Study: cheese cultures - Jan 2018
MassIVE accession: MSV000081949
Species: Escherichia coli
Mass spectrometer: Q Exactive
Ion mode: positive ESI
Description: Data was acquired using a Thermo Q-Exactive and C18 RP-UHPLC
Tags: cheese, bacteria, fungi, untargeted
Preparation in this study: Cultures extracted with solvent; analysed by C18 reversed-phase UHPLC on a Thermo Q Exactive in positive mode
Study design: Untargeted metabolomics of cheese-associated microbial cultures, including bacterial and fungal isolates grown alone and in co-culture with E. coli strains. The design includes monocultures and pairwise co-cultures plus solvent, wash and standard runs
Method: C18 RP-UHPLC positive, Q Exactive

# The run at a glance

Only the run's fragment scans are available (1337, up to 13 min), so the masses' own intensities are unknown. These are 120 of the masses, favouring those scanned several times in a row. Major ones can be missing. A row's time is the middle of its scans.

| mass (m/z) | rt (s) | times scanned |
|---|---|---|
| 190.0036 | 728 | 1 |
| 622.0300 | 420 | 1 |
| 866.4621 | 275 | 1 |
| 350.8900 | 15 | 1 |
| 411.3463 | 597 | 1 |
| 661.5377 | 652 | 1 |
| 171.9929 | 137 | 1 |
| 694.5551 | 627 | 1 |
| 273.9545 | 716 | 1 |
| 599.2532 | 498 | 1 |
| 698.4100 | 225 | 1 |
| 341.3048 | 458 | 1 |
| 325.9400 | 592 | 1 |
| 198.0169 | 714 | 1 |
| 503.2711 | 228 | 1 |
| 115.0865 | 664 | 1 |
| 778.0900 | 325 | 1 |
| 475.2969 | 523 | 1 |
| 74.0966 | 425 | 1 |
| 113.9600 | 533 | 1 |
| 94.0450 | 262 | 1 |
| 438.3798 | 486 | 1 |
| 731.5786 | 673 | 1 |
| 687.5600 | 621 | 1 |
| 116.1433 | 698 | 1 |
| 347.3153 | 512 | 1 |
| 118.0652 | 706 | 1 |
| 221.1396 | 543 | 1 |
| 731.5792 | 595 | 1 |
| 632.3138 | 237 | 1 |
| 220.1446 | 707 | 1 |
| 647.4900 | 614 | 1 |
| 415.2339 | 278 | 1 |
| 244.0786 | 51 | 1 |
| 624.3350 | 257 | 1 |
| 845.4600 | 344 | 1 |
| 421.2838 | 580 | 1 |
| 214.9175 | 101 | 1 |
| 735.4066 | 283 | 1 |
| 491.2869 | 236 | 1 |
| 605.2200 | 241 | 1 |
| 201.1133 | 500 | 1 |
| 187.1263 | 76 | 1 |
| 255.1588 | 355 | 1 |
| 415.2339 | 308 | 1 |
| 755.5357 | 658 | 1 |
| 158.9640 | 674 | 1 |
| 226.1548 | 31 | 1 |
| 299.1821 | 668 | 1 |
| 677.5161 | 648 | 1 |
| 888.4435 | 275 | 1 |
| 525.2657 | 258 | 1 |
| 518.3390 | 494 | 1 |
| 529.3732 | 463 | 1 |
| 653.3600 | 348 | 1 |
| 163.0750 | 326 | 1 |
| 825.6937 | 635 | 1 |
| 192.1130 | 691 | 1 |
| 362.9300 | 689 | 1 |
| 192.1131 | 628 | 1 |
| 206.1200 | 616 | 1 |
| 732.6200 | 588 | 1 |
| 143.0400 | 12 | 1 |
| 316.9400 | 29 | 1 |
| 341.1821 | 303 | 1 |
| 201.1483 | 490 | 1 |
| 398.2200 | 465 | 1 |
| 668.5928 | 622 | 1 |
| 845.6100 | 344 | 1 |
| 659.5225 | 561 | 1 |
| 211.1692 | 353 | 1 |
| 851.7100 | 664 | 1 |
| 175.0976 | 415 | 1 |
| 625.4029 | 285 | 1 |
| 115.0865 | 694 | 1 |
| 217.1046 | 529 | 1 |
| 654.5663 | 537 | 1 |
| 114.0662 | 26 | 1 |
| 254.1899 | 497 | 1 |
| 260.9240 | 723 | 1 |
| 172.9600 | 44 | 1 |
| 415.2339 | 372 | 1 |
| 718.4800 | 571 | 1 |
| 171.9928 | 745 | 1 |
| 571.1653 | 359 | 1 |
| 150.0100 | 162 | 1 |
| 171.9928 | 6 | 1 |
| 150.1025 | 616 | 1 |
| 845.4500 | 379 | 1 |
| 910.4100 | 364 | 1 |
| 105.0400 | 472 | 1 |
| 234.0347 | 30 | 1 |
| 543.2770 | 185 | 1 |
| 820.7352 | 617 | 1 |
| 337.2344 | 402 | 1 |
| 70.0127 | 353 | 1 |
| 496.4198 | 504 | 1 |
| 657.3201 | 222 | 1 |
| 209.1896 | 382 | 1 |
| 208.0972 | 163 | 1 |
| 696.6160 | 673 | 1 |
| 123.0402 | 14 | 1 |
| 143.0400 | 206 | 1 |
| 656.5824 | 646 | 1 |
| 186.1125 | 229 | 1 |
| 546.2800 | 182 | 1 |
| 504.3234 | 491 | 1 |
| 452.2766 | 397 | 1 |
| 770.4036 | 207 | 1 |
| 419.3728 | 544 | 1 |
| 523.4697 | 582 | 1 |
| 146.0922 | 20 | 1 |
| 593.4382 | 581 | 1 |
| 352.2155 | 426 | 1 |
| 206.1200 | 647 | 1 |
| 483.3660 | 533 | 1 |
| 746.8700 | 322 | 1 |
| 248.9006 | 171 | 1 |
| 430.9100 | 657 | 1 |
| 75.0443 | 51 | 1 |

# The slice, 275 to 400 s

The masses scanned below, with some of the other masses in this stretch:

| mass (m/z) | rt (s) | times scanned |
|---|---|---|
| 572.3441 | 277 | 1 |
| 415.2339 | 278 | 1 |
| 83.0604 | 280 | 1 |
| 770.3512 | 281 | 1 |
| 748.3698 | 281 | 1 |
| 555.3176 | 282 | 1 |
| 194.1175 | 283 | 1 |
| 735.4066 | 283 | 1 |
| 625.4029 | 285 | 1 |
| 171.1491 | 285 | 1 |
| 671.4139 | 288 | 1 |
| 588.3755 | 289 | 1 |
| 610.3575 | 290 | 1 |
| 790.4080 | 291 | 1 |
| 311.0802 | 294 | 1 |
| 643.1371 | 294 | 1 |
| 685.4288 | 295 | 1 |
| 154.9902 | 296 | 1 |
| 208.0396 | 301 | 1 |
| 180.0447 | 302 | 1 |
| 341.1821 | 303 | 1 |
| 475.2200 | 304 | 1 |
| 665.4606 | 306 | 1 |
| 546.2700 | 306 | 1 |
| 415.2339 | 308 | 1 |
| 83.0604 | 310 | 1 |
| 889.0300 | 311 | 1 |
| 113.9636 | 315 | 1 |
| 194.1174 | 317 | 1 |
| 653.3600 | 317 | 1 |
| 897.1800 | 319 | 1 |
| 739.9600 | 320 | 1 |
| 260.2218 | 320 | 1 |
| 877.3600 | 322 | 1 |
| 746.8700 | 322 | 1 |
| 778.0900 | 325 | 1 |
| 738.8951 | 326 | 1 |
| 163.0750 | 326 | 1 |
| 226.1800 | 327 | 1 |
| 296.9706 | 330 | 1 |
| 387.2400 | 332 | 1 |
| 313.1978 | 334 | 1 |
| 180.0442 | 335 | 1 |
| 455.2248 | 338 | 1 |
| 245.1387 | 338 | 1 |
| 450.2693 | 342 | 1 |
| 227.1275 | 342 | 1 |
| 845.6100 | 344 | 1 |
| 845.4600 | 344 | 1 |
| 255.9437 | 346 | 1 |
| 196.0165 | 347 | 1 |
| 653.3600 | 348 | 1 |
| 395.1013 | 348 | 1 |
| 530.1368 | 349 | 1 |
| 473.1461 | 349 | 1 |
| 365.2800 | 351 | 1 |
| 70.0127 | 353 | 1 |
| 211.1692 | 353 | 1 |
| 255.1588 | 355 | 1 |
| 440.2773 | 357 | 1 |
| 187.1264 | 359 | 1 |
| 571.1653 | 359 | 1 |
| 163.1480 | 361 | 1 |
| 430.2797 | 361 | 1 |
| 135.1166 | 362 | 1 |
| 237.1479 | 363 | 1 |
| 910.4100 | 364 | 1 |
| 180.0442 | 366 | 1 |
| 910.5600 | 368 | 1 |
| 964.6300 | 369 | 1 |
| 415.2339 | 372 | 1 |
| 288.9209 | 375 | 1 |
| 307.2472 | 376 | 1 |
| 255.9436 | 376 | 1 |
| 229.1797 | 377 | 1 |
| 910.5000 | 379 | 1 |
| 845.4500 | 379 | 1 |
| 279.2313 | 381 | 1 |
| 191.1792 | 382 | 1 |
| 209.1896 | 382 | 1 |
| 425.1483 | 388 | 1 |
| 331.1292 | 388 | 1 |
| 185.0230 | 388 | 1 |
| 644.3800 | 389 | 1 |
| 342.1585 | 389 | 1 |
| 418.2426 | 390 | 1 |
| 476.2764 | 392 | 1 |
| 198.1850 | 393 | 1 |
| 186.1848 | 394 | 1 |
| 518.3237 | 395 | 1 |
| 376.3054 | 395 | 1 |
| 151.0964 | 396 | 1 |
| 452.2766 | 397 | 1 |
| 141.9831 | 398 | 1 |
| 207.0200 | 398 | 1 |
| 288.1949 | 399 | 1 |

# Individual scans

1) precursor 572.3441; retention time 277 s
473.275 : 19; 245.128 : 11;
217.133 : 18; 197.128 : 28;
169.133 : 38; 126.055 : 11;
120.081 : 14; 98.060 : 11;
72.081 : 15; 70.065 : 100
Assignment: [M+H]+ of C30H45N5O6; a weak lead is CC(C)CC(NC(=O)C(Cc1ccccc1)NC(=O)C1CCCN1C(=O)C1CCCN1C(=O)C(N)C(C)C)C(=O)O or something close to it. (p = 0.62). Class: Polypeptides.
Fragment ions:
- 70.065 C4H8N+
- 72.081 C4H10N+
- 98.060 C5H8NO+
- 120.081 C8H10N+
- 126.055 C6H8NO2+
- 169.133 C9H17N2O+
- 197.128 C10H17N2O2+
- 217.133 C13H17N2O+
- 245.128 C14H17N2O2+
- 473.275 C25H37N4O5+ loss of C5H9NO

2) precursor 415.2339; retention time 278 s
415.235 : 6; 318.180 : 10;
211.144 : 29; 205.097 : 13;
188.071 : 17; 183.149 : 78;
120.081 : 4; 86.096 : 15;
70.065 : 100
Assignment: Ion C22H31N4O4+, likely [M+H]+ of C22H30N4O4; structure open. (p = 1.00).
Fragment ions:
- 70.065 C4H8N+
- 86.096 C5H12N+
- 183.149 C10H19N2O+
- 188.071 C11H10NO2+
- 205.097 C11H13N2O2+
- 211.144 C11H19N2O2+
- 415.235 C22H31N4O4+ (precursor)
Chance of each structure for C22H30N4O4 [M+H]+:
- CC(C)CC(NC(=O)C1CCCN1)C(=O)NC(Cc1c[nH]c2ccccc12)C(=O)O: 0.23
- CCC(C)C(NC(=O)C1CCCN1)C(=O)NC(Cc1c[nH]c2ccccc12)C(=O)O: 0.10
- something else: 0.67

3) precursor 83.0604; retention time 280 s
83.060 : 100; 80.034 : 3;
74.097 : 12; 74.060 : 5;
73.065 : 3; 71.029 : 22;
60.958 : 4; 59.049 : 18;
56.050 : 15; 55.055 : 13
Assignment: Tentative composition C4H7N2+.

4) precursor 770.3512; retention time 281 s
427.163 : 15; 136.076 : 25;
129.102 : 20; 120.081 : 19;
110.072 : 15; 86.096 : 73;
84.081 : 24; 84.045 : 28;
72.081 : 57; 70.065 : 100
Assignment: [M+Na]+ of C35H53N7O9S; a weak lead is CSCCC(NC(=O)C(NC(=O)C(N)C(C)O)C(C)O)C(=O)N1CCCC1C(=O)NC(CC(C)C)C(=O)NC(Cc1c[nH]c2ccccc12)C(=O)O or something close to it. (p = 0.50). Class: Carboxylic acids and derivatives. Another ion of the same compound would help confirm this.
Fragment ions:
- 70.065 C4H8N+
- 72.081 C4H10N+
- 84.045 C4H6NO+
- 84.081 C5H10N+
- 86.096 C5H12N+
- 110.072 C5H8N3+
- 120.081 C8H10N+
- 129.102 C6H13N2O+
- 136.076 C8H10NO+

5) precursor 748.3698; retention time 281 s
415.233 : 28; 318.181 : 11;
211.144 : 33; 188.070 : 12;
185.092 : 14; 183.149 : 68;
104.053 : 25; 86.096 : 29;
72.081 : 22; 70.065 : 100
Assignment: Appears at about the same time as scan 4, and the two masses fit one molecule, C35H53N7O9S, as [M+Na]+ there and [M+H]+ here. [M+H]+ of C35H53N7O9S; a weak lead is CSCCC(NC(=O)C(NC(=O)C(N)C(C)O)C(C)O)C(=O)N1CCCC1C(=O)NC(CC(C)C)C(=O)NC(Cc1c[nH]c2ccccc12)C(=O)O or something close to it. (p = 0.51). Class: Carboxylic acids and derivatives.
Fragment ions:
- 70.065 C4H8N+
- 72.081 C4H10N+
- 86.096 C5H12N+
- 104.053 C4H10NS+
- 183.149 C10H19N2O+
- 185.092 C8H13N2O3+
- 188.070 C11H10NO2+
- 211.144 C11H19N2O2+
- 318.181 C17H24N3O3+
Chance of each structure for C35H53N7O9S [M+H]+:
- CSCCC(NC(=O)C(NC(=O)C(N)C(C)O)C(C)O)C(=O)N1CCCC1C(=O)NC(CC(C)C)C(=O)NC(Cc1c[nH]c2ccccc12)C(=O)O: 0.33
- something else: 0.67

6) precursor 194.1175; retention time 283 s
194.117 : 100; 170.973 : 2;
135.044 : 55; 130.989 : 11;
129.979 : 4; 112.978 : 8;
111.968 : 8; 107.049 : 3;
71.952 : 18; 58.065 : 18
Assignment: Ion C11H16NO2+, likely [M]+ of C11H16NO2; structure open. (p = 0.81).
Fragment ions:
- 58.065 C3H8N+
- 107.049 C7H7O+ loss of C4H9NO
- 135.044 C8H7O2+ loss of C3H9N
- 194.117 C11H16NO2+ (precursor)
Chance of each structure for C11H16NO2 [M]+:
- (4-carboxyphenyl)methyl-trimethylazanium, C[N+](C)(C)Cc1ccc(C(=O)O)cc1: 0.48
- (3-carboxyphenyl)methyl-trimethylazanium, C[N+](C)(C)Cc1cccc(C(=O)O)c1: 0.03
- something else: 0.49

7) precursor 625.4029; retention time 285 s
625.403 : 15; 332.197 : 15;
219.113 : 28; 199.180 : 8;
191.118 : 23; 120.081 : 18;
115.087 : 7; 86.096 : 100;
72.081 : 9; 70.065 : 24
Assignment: Small ions: 120.081 C8H10N+, 115.087 C5H11N2O+, 86.096 C5H12N+, 72.081 C4H10N+, 70.065 C4H8N+. Often a marker: 120.081 (phenylalanine immonium), 86.096 (leucine or isoleucine immonium), 70.065 (proline immonium); isomers are possible.

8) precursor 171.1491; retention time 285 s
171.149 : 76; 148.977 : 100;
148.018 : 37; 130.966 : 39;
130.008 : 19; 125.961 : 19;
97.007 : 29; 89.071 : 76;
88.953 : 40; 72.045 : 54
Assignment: Tentative composition C9H19N2O+. Some main peaks are unassigned, so the spectrum may be mixed.

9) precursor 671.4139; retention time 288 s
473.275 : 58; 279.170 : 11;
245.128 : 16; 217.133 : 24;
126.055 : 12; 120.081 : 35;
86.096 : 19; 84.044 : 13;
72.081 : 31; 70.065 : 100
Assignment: [M+H]+ of C35H54N6O7; a weak lead is CC(C)CC(NC(=O)C(Cc1ccccc1)NC(=O)C1CCCN1C(=O)C1CCCN1C(=O)C(NC(=O)C(N)C(C)C)C(C)C)C(=O)O or something close to it. (p = 0.59). Class: Polypeptides.
Fragment ions:
- 70.065 C4H8N+
- 72.081 C4H10N+
- 84.044 C4H6NO+
- 86.096 C5H12N+
- 120.081 C8H10N+
- 126.055 C6H8NO2+
- 217.133 C13H17N2O+
- 245.128 C14H17N2O2+
- 279.170 C15H23N2O3+
- 473.275 C25H37N4O5+

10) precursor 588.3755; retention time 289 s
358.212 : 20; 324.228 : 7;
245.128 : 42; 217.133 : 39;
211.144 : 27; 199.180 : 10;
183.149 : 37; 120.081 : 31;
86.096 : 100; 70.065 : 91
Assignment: [M+H]+ of C31H49N5O6; a weak lead is CCC(C)C(NC(=O)C1CCCN1C(=O)C(N)Cc1ccccc1)C(=O)NC(CC(C)C)C(=O)NC(C(=O)O)C(C)C or something close to it. (p = 0.53). Class: Polypeptides.
Fragment ions:
- 70.065 C4H8N+
- 86.096 C5H12N+
- 120.081 C8H10N+
- 183.149 C10H19N2O+
- 199.180 C11H23N2O+
- 211.144 C11H19N2O2+
- 217.133 C13H17N2O+
- 245.128 C14H17N2O2+
- 324.228 C17H30N3O3+
- 358.212 C20H28N3O3+

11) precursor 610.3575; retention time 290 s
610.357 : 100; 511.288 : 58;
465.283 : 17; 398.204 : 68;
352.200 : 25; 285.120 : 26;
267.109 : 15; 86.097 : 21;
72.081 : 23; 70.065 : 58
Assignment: Elutes with scan 10, and together they fit one molecule, C31H49N5O6, as [M+H]+ there and [M+Na]+ here. Going by this scan only: [M+Na]+ of C31H49N5O6; a weak lead is CCC(C)C(NC(=O)C(NC(=O)C1CCCN1C(=O)C(N)Cc1ccccc1)C(C)CC)C(=O)NC(C(=O)O)C(C)C or something close to it. (p = 0.52). Class: Polypeptides.
Fragment ions:
- 70.065 C4H8N+
- 72.081 C4H10N+
- 86.097 C5H12N+
- 267.109 C11H15N4O4+
- 352.200 C19H27N3NaO2+
- 465.283 C25H38N4NaO3+
- 511.288 C26H40N4NaO5+ loss of C5H9NO
- 610.357 C31H49N5NaO6+ (precursor)

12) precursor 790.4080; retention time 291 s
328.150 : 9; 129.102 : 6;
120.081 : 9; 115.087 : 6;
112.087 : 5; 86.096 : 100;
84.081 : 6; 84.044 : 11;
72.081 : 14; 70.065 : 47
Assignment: Small ions: 129.102 C6H13N2O+, 120.081 C8H10N+, 115.087 C5H11N2O+, 86.096 C5H12N+, 84.081 C5H10N+, 84.044 C4H6NO+, 72.081 C4H10N+, 70.065 C4H8N+. Often a marker: 86.096 (leucine or isoleucine immonium), 70.065 (proline immonium); isomers are possible.

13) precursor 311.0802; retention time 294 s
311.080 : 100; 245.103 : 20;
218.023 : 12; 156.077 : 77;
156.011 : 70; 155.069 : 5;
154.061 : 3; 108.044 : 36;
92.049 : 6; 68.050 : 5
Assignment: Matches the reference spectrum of Sulfadimethoxine. Formula C12H14N4O4S, ion [M+H]+, structure COc1cc(NS(=O)(=O)c2ccc(N)cc2)nc(OC)n1. The isomer Sulfadoxine (COc1ncnc(NS(=O)(=O)c2ccc(N)cc2)c1OC) fits about as well. Class: Benzenoids / Benzene and substituted derivatives.
Fragment ions:
- 92.049 C6H6N+
- 108.044 C6H6NO+
- 154.061 C6H8N3O2+
- 156.011 C6H6NO2S+
- 156.077 C6H10N3O2+
- 218.023 C6H8N3O4S+ loss of C6H7N
- 245.103 C12H13N4O2+ loss of H2O2S
- 311.080 C12H15N4O4S+ (precursor)

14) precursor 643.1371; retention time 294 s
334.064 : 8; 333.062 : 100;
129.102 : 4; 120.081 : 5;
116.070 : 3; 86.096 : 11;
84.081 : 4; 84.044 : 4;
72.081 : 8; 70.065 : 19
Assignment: Comes out with scan 13, and together they fit one molecule, C12H14N4O4S, as [M+H]+ there and [2M+Na]+ here. [2M+Na]+ of C12H14N4O4S; best candidate, uncertain: Sulfadimethoxine, COc1cc(NS(=O)(=O)c2ccc(N)cc2)nc(OC)n1. (p = 0.69). Class: Benzene and substituted derivatives. Another ion of the same compound would help confirm this.
Fragment ions:
- 70.065 C4H8N+
- 72.081 C4H10N+
- 84.081 C5H10N+
- 86.096 C5H12N+
- 120.081 C8H10N+

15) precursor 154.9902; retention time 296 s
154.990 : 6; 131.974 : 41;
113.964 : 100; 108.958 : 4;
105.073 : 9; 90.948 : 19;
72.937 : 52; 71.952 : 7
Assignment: Reads as inorganic or metal-containing ion. (p = 0.80)

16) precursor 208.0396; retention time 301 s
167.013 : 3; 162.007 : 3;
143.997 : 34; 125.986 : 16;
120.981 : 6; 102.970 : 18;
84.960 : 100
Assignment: Likely calcium adduct ion: CaC7H10N3O2+. (p = 0.80)

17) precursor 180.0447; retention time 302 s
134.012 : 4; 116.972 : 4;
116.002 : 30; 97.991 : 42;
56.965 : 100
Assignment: Likely calcium adduct ion: CaC6H10N3O+. (p = 0.94)

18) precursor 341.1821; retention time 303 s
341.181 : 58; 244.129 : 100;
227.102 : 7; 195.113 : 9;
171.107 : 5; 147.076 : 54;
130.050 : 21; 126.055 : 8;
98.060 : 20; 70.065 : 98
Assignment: Likely Pro-Pro-Gln, NC(=O)CCC(NC(=O)C1CCCN1C(=O)C1CCCN1)C(=O)O or a close isomer (C15H24N4O5, [M+H]+). (p = 0.74). Class: Polypeptides.
Fragment ions:
- 70.065 C4H8N+
- 98.060 C5H8NO+
- 126.055 C6H8NO2+
- 130.050 C5H8NO3+
- 147.076 C5H11N2O3+
- 195.113 C10H15N2O2+
- 227.102 C10H15N2O4+
- 244.129 C10H18N3O4+ loss of C5H7NO
- 341.181 C15H25N4O5+ (precursor)

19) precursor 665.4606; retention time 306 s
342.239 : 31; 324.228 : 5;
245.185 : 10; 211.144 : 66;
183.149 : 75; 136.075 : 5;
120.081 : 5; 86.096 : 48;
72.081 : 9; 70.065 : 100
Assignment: Tentative composition C34H61N6O7+. (p = 0.82). Class: Carboxylic acids and derivatives.
Fragment ions:
- 70.065 C4H8N+
- 72.081 C4H10N+
- 86.096 C5H12N+
- 120.081 C8H10N+
- 136.075 C8H10NO+
- 183.149 C10H19N2O+
- 211.144 C11H19N2O2+
- 324.228 C17H30N3O3+
- 342.239 C17H32N3O4+

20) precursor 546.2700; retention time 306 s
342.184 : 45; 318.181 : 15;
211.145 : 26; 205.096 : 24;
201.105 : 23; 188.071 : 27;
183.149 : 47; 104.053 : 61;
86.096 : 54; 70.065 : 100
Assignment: Small ions: 86.096 C5H12N+, 70.065 C4H8N+. Often a marker: 86.096 (leucine or isoleucine immonium), 70.065 (proline immonium); isomers are possible.

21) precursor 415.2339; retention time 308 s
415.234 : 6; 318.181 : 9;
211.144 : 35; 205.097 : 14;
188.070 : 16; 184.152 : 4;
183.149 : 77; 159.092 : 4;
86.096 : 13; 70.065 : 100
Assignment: Ion C22H31N4O4+, likely [M+H]+ of C22H30N4O4; structure open. (p = 1.00).
Fragment ions:
- 70.065 C4H8N+
- 86.096 C5H12N+
- 159.092 C10H11N2+
- 183.149 C10H19N2O+
- 188.070 C11H10NO2+
- 205.097 C11H13N2O2+
- 211.144 C11H19N2O2+
- 318.181 C17H24N3O3+ loss of C5H7NO
- 415.234 C22H31N4O4+ (precursor)
Chance of each structure for C22H30N4O4 [M+H]+:
- CC(C)CC(NC(=O)C1CCCN1)C(=O)NC(Cc1c[nH]c2ccccc12)C(=O)O: 0.23
- CCC(C)C(NC(=O)C1CCCN1)C(=O)NC(Cc1c[nH]c2ccccc12)C(=O)O: 0.10
- something else: 0.67

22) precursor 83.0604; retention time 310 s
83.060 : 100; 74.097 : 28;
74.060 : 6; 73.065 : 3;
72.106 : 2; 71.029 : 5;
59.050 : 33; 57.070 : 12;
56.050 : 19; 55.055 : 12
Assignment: Tentative composition C4H7N2+.

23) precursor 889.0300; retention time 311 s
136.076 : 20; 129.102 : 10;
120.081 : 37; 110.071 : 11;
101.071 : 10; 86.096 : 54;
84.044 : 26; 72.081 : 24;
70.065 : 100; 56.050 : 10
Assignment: Small ions: 136.076 C8H10NO+, 129.102 C6H13N2O+, 120.081 C8H10N+, 110.071 C5H8N3+, 101.071 C4H9N2O+, 86.096 C5H12N+, 84.044 C4H6NO+, 72.081 C4H10N+, 70.065 C4H8N+, 56.050 C3H6N+. Often a marker: 136.076 (tyrosine immonium), 120.081 (phenylalanine immonium), 86.096 (leucine or isoleucine immonium); isomers are possible.

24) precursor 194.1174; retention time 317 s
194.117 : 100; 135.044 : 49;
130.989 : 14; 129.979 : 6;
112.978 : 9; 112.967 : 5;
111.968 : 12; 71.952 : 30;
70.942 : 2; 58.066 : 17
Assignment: Ion C11H16NO2+, likely [M]+ of C11H16NO2; structure open.

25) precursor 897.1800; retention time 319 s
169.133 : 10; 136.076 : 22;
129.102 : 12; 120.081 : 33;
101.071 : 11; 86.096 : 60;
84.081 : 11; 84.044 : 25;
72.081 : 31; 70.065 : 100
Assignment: Small ions: 169.133 C9H17N2O+, 136.076 C8H10NO+, 129.102 C6H13N2O+, 120.081 C8H10N+, 101.071 C4H9N2O+, 86.096 C5H12N+, 84.081 C5H10N+, 84.044 C4H6NO+, 72.081 C4H10N+, 70.065 C4H8N+. Often a marker: 136.076 (tyrosine immonium), 120.081 (phenylalanine immonium), 86.096 (leucine or isoleucine immonium); isomers are possible.

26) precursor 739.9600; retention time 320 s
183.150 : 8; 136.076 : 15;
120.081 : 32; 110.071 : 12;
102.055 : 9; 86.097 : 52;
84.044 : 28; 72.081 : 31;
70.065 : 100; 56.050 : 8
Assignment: Small ions: 136.076 C8H10NO+, 120.081 C8H10N+, 110.071 C5H8N3+, 102.055 C4H8NO2+, 86.097 C5H12N+, 84.044 C4H6NO+, 72.081 C4H10N+, 70.065 C4H8N+, 56.050 C3H6N+. Often a marker: 120.081 (phenylalanine immonium), 86.097 (leucine or isoleucine immonium), 84.044 (glutamate or glutamine fragment); isomers are possible.

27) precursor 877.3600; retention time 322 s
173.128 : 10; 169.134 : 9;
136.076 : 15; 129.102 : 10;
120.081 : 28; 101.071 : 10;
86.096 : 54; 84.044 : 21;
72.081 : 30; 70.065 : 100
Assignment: Small ions: 173.128 C8H17N2O2+, 169.134 C9H17N2O+, 136.076 C8H10NO+, 129.102 C6H13N2O+, 120.081 C8H10N+, 101.071 C4H9N2O+, 86.096 C5H12N+, 84.044 C4H6NO+, 72.081 C4H10N+, 70.065 C4H8N+. Often a marker: 120.081 (phenylalanine immonium), 86.096 (leucine or isoleucine immonium), 84.044 (glutamate or glutamine fragment); isomers are possible.

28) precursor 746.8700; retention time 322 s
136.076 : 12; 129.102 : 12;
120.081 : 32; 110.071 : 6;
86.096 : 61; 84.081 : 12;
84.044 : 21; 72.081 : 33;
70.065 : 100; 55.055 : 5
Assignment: Small ions: 136.076 C8H10NO+, 129.102 C6H13N2O+, 120.081 C8H10N+, 110.071 C5H8N3+, 86.096 C5H12N+, 84.081 C5H10N+, 84.044 C4H6NO+, 72.081 C4H10N+, 70.065 C4H8N+, 55.055 C4H7+. Often a marker: 120.081 (phenylalanine immonium), 86.096 (leucine or isoleucine immonium), 84.044 (glutamate or glutamine fragment); isomers are possible.

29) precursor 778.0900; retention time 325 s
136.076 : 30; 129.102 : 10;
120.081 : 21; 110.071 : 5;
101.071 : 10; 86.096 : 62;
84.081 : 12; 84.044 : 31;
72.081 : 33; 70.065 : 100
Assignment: Small ions: 136.076 C8H10NO+, 129.102 C6H13N2O+, 120.081 C8H10N+, 110.071 C5H8N3+, 101.071 C4H9N2O+, 86.096 C5H12N+, 84.081 C5H10N+, 84.044 C4H6NO+, 72.081 C4H10N+, 70.065 C4H8N+. Often a marker: 136.076 (tyrosine immonium), 120.081 (phenylalanine immonium), 86.096 (leucine or isoleucine immonium); isomers are possible.

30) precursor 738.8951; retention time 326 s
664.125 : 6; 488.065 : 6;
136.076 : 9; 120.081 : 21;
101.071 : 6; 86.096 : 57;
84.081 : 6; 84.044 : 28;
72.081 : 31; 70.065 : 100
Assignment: Small ions: 136.076 C8H10NO+, 120.081 C8H10N+, 101.071 C4H9N2O+, 86.096 C5H12N+, 84.081 C5H10N+, 84.044 C4H6NO+, 72.081 C4H10N+, 70.065 C4H8N+. Often a marker: 120.081 (phenylalanine immonium), 86.096 (leucine or isoleucine immonium), 84.044 (glutamate or glutamine fragment); isomers are possible.

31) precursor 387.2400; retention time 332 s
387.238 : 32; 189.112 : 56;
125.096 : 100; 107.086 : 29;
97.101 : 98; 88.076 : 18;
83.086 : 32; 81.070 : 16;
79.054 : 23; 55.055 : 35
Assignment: Small ions: 125.096 C8H13O+, 107.086 C8H11+, 97.101 C7H13+, 88.076 C4H10NO+, 83.086 C6H11+, 81.070 C6H9+, 79.054 C6H7+, 55.055 C4H7+. Candidate ion formulas, none certain: C19H36N2O4P+, score 0.10.

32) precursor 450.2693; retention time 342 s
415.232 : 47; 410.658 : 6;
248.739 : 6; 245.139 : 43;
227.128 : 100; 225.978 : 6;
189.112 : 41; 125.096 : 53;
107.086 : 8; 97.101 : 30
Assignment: Tentative composition C21H40NO9+.
Fragment ions:
- 97.101 C7H13+
- 107.086 C8H11+
- 125.096 C8H13O+
- 189.112 C9H17O4+
- 227.128 C12H19O4+
- 245.139 C12H21O5+
- 415.232 C21H35O8+ loss of H2O + NH3

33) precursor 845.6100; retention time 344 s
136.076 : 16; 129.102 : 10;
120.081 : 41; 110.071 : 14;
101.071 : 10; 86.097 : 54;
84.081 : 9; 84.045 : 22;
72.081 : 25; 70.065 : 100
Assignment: Small ions: 136.076 C8H10NO+, 129.102 C6H13N2O+, 120.081 C8H10N+, 110.071 C5H8N3+, 101.071 C4H9N2O+, 86.097 C5H12N+, 84.081 C5H10N+, 84.045 C4H6NO+, 72.081 C4H10N+, 70.065 C4H8N+. Often a marker: 136.076 (tyrosine immonium), 120.081 (phenylalanine immonium), 86.097 (leucine or isoleucine immonium); isomers are possible.

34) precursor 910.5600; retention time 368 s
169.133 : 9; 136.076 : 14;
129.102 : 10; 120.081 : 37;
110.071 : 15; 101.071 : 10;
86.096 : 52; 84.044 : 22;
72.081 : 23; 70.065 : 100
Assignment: Small ions: 136.076 C8H10NO+, 129.102 C6H13N2O+, 120.081 C8H10N+, 110.071 C5H8N3+, 101.071 C4H9N2O+, 86.096 C5H12N+, 84.044 C4H6NO+, 72.081 C4H10N+, 70.065 C4H8N+. Often a marker: 120.081 (phenylalanine immonium), 86.096 (leucine or isoleucine immonium), 84.044 (glutamate or glutamine fragment); isomers are possible.

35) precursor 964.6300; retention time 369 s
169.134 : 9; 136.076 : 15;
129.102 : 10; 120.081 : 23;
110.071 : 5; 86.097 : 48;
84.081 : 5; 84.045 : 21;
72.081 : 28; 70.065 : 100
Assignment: Small ions: 169.134 C9H17N2O+, 136.076 C8H10NO+, 129.102 C6H13N2O+, 120.081 C8H10N+, 110.071 C5H8N3+, 86.097 C5H12N+, 84.045 C4H6NO+, 72.081 C4H10N+, 70.065 C4H8N+. Often a marker: 120.081 (phenylalanine immonium), 86.097 (leucine or isoleucine immonium), 84.045 (glutamate or glutamine fragment); isomers are possible.

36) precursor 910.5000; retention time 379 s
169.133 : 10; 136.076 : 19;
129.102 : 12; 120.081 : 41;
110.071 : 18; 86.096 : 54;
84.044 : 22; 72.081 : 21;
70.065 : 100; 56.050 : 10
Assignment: Small ions: 169.133 C9H17N2O+, 136.076 C8H10NO+, 120.081 C8H10N+, 110.071 C5H8N3+, 86.096 C5H12N+, 84.044 C4H6NO+, 72.081 C4H10N+, 70.065 C4H8N+, 56.050 C3H6N+. Often a marker: 136.076 (tyrosine immonium), 120.081 (phenylalanine immonium), 110.071 (histidine immonium); isomers are possible.

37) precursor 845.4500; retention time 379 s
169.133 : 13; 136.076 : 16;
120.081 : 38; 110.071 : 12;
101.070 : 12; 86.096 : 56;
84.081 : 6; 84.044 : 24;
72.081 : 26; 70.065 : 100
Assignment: Small ions: 136.076 C8H10NO+, 120.081 C8H10N+, 110.071 C5H8N3+, 101.070 C4H9N2O+, 86.096 C5H12N+, 84.081 C5H10N+, 84.044 C4H6NO+, 72.081 C4H10N+, 70.065 C4H8N+. Often a marker: 136.076 (tyrosine immonium), 120.081 (phenylalanine immonium), 86.096 (leucine or isoleucine immonium); isomers are possible.

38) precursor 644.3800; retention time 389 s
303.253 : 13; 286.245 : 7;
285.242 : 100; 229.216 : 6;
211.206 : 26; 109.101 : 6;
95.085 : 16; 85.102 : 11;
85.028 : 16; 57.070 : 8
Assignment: Small ions: 109.101 C8H13+, 95.085 C7H11+, 85.102 C6H13+, 85.028 C4H5O2+, 57.070 C4H9+. Candidate ion formulas, none certain: C36H54NO9+, score 0.24.

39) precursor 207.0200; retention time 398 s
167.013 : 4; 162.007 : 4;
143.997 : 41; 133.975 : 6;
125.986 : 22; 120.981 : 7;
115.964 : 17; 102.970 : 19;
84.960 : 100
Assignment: Reads as inorganic or metal-containing ion. (p = 0.80)

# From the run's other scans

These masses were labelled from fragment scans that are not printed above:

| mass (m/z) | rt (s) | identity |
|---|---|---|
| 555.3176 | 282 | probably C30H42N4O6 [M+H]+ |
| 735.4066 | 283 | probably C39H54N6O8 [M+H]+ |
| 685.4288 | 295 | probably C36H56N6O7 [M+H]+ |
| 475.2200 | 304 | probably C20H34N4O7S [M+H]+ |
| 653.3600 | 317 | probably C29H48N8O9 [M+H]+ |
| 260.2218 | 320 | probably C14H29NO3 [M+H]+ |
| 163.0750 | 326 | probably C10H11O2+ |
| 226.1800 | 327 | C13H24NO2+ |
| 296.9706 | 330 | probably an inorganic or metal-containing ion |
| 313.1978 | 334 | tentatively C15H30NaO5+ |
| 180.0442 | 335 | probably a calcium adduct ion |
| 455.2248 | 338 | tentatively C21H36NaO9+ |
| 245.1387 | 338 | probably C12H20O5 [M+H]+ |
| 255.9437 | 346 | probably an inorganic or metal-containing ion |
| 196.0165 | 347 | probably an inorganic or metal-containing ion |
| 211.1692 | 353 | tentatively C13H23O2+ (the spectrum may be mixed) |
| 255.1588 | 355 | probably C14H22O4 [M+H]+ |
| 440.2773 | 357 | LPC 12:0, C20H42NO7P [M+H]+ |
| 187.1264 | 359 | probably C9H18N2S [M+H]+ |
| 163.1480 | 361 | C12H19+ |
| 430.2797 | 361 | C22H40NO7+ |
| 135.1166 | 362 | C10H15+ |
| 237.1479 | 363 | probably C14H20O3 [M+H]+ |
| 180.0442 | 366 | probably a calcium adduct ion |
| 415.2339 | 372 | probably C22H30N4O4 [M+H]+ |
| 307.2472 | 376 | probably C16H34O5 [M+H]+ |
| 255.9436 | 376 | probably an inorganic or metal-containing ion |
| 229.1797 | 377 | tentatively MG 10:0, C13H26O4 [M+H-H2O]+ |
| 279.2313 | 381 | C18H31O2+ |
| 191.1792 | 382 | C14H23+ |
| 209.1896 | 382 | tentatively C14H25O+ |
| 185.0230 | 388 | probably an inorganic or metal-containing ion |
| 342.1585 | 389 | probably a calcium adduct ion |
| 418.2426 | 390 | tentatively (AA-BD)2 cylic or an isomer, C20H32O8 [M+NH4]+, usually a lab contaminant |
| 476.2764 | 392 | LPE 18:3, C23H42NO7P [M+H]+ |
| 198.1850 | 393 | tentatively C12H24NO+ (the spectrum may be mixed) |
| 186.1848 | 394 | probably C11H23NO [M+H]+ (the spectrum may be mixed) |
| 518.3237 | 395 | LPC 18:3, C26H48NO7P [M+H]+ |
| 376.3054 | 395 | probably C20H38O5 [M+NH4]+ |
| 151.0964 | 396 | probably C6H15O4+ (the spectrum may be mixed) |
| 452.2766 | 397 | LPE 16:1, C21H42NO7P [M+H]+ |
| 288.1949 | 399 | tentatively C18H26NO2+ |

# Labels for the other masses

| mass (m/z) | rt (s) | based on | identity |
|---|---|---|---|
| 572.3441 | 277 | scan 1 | tentatively CC(C)CC(NC(=O)C(Cc1ccccc1)NC(=O)C1CCCN1C(=O)C1CCCN1C(=O)C(N)C(C)C)C(=O)O or an isomer, C30H45N5O6 [M+H]+ |
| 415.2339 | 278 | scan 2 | probably C22H30N4O4 [M+H]+ |
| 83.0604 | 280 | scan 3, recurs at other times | tentatively C4H7N2+ (perhaps background, or a peak's tail) |
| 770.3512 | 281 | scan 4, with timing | probably [M+Na]+ of the molecule that gives 748.3698 (C35H53N7O9S) |
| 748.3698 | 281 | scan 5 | tentatively CSCCC(NC(=O)C(NC(=O)C(N)C(C)O)C(C)O)C(=O)N1CCCC1C(=O)NC(CC(C)C)C(=O)NC(Cc1c[nH]c2ccccc12)C(=O)O or an isomer, C35H53N7O9S [M+H]+ |
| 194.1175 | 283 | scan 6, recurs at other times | probably C11H16NO2 [M]+ (perhaps background, or a peak's tail) |
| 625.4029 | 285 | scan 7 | no label |
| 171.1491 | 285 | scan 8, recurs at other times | tentatively C9H19N2O+ (the spectrum may be mixed) (perhaps background, or a peak's tail) |
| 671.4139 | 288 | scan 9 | tentatively CC(C)CC(NC(=O)C(Cc1ccccc1)NC(=O)C1CCCN1C(=O)C1CCCN1C(=O)C(NC(=O)C(N)C(C)C)C(C)C)C(=O)O or an isomer, C35H54N6O7 [M+H]+ |
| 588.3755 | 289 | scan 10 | tentatively CCC(C)C(NC(=O)C1CCCN1C(=O)C(N)Cc1ccccc1)C(=O)NC(CC(C)C)C(=O)NC(C(=O)O)C(C)C or an isomer, C31H49N5O6 [M+H]+ |
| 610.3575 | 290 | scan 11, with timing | tentatively CCC(C)C(NC(=O)C(NC(=O)C1CCCN1C(=O)C(N)Cc1ccccc1)C(C)CC)C(=O)NC(C(=O)O)C(C)C or an isomer, C31H49N5O6 [M+Na]+, though it may just be [M+Na]+ of the molecule that gives 588.3755 (C31H49N5O6) |
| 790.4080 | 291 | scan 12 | no label |
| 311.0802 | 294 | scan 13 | putatively Sulfadimethoxine or an isomer, C12H14N4O4S [M+H]+, often an added standard |
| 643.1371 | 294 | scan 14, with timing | probably [2M+Na]+ of the molecule that gives 311.0802 (putatively Sulfadimethoxine or an isomer), often an added standard |
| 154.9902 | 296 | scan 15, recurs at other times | probably an inorganic or metal-containing ion (perhaps background, or a peak's tail) |
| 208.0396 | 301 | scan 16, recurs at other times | probably a calcium adduct ion (perhaps background, or a peak's tail) |
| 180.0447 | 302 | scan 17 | probably a calcium adduct ion |
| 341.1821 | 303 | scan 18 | likely Pro-Pro-Gln or an isomer, C15H24N4O5 [M+H]+ |
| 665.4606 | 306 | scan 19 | tentatively C34H61N6O7+ |
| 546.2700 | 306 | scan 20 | no label |
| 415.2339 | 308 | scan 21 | probably C22H30N4O4 [M+H]+ |
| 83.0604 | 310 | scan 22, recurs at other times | tentatively C4H7N2+ (perhaps background, or a peak's tail) |
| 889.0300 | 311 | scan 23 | no label |
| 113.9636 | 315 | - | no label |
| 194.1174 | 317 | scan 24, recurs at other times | probably C11H16NO2 [M]+ (perhaps background, or a peak's tail) |
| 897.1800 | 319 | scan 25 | no label |
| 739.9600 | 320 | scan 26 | no label |
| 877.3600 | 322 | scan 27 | no label |
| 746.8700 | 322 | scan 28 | no label |
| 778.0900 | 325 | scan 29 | no label |
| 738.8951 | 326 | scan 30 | no label |
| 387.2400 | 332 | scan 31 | no label |
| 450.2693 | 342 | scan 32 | tentatively C21H40NO9+ |
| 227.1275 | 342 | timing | probably [M+H-H2O]+ of the molecule that gives 245.1387 (C12H20O5) |
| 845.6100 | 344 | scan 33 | no label |
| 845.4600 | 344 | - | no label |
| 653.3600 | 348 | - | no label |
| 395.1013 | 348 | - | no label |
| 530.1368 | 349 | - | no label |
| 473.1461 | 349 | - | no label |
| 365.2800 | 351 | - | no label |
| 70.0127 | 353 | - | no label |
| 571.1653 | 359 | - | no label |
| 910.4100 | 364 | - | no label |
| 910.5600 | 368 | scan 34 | no label |
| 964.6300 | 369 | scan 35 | no label |
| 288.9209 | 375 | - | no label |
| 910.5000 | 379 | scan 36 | no label |
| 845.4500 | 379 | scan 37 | no label |
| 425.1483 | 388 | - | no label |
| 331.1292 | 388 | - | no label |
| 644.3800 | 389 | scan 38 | no label |
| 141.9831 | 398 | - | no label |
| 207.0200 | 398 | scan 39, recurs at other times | probably an inorganic or metal-containing ion (perhaps background, or a peak's tail) |

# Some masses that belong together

- At 281 s, 2 masses probably come from one molecule, tentatively CSCCC(NC(=O)C(NC(=O)C(N)C(C)O)C(C)O)C(=O)N1CCCC1C(=O)NC(CC(C)C)C(=O)NC(Cc1c[nH]c2ccccc12)C(=O)O or an isomer (C35H53N7O9S): 748.3698 [M+H]+ and 770.3512 [M+Na]+.
- At 294 s, 2 masses probably come from one molecule, putatively Sulfadimethoxine or an isomer (C12H14N4O4S), often an added standard: 311.0802 [M+H]+ and 643.1371 [2M+Na]+.
- At 338 s, 2 masses probably come from one molecule, C12H20O5: 245.1387 [M+H]+ and 227.1275 [M+H-H2O]+.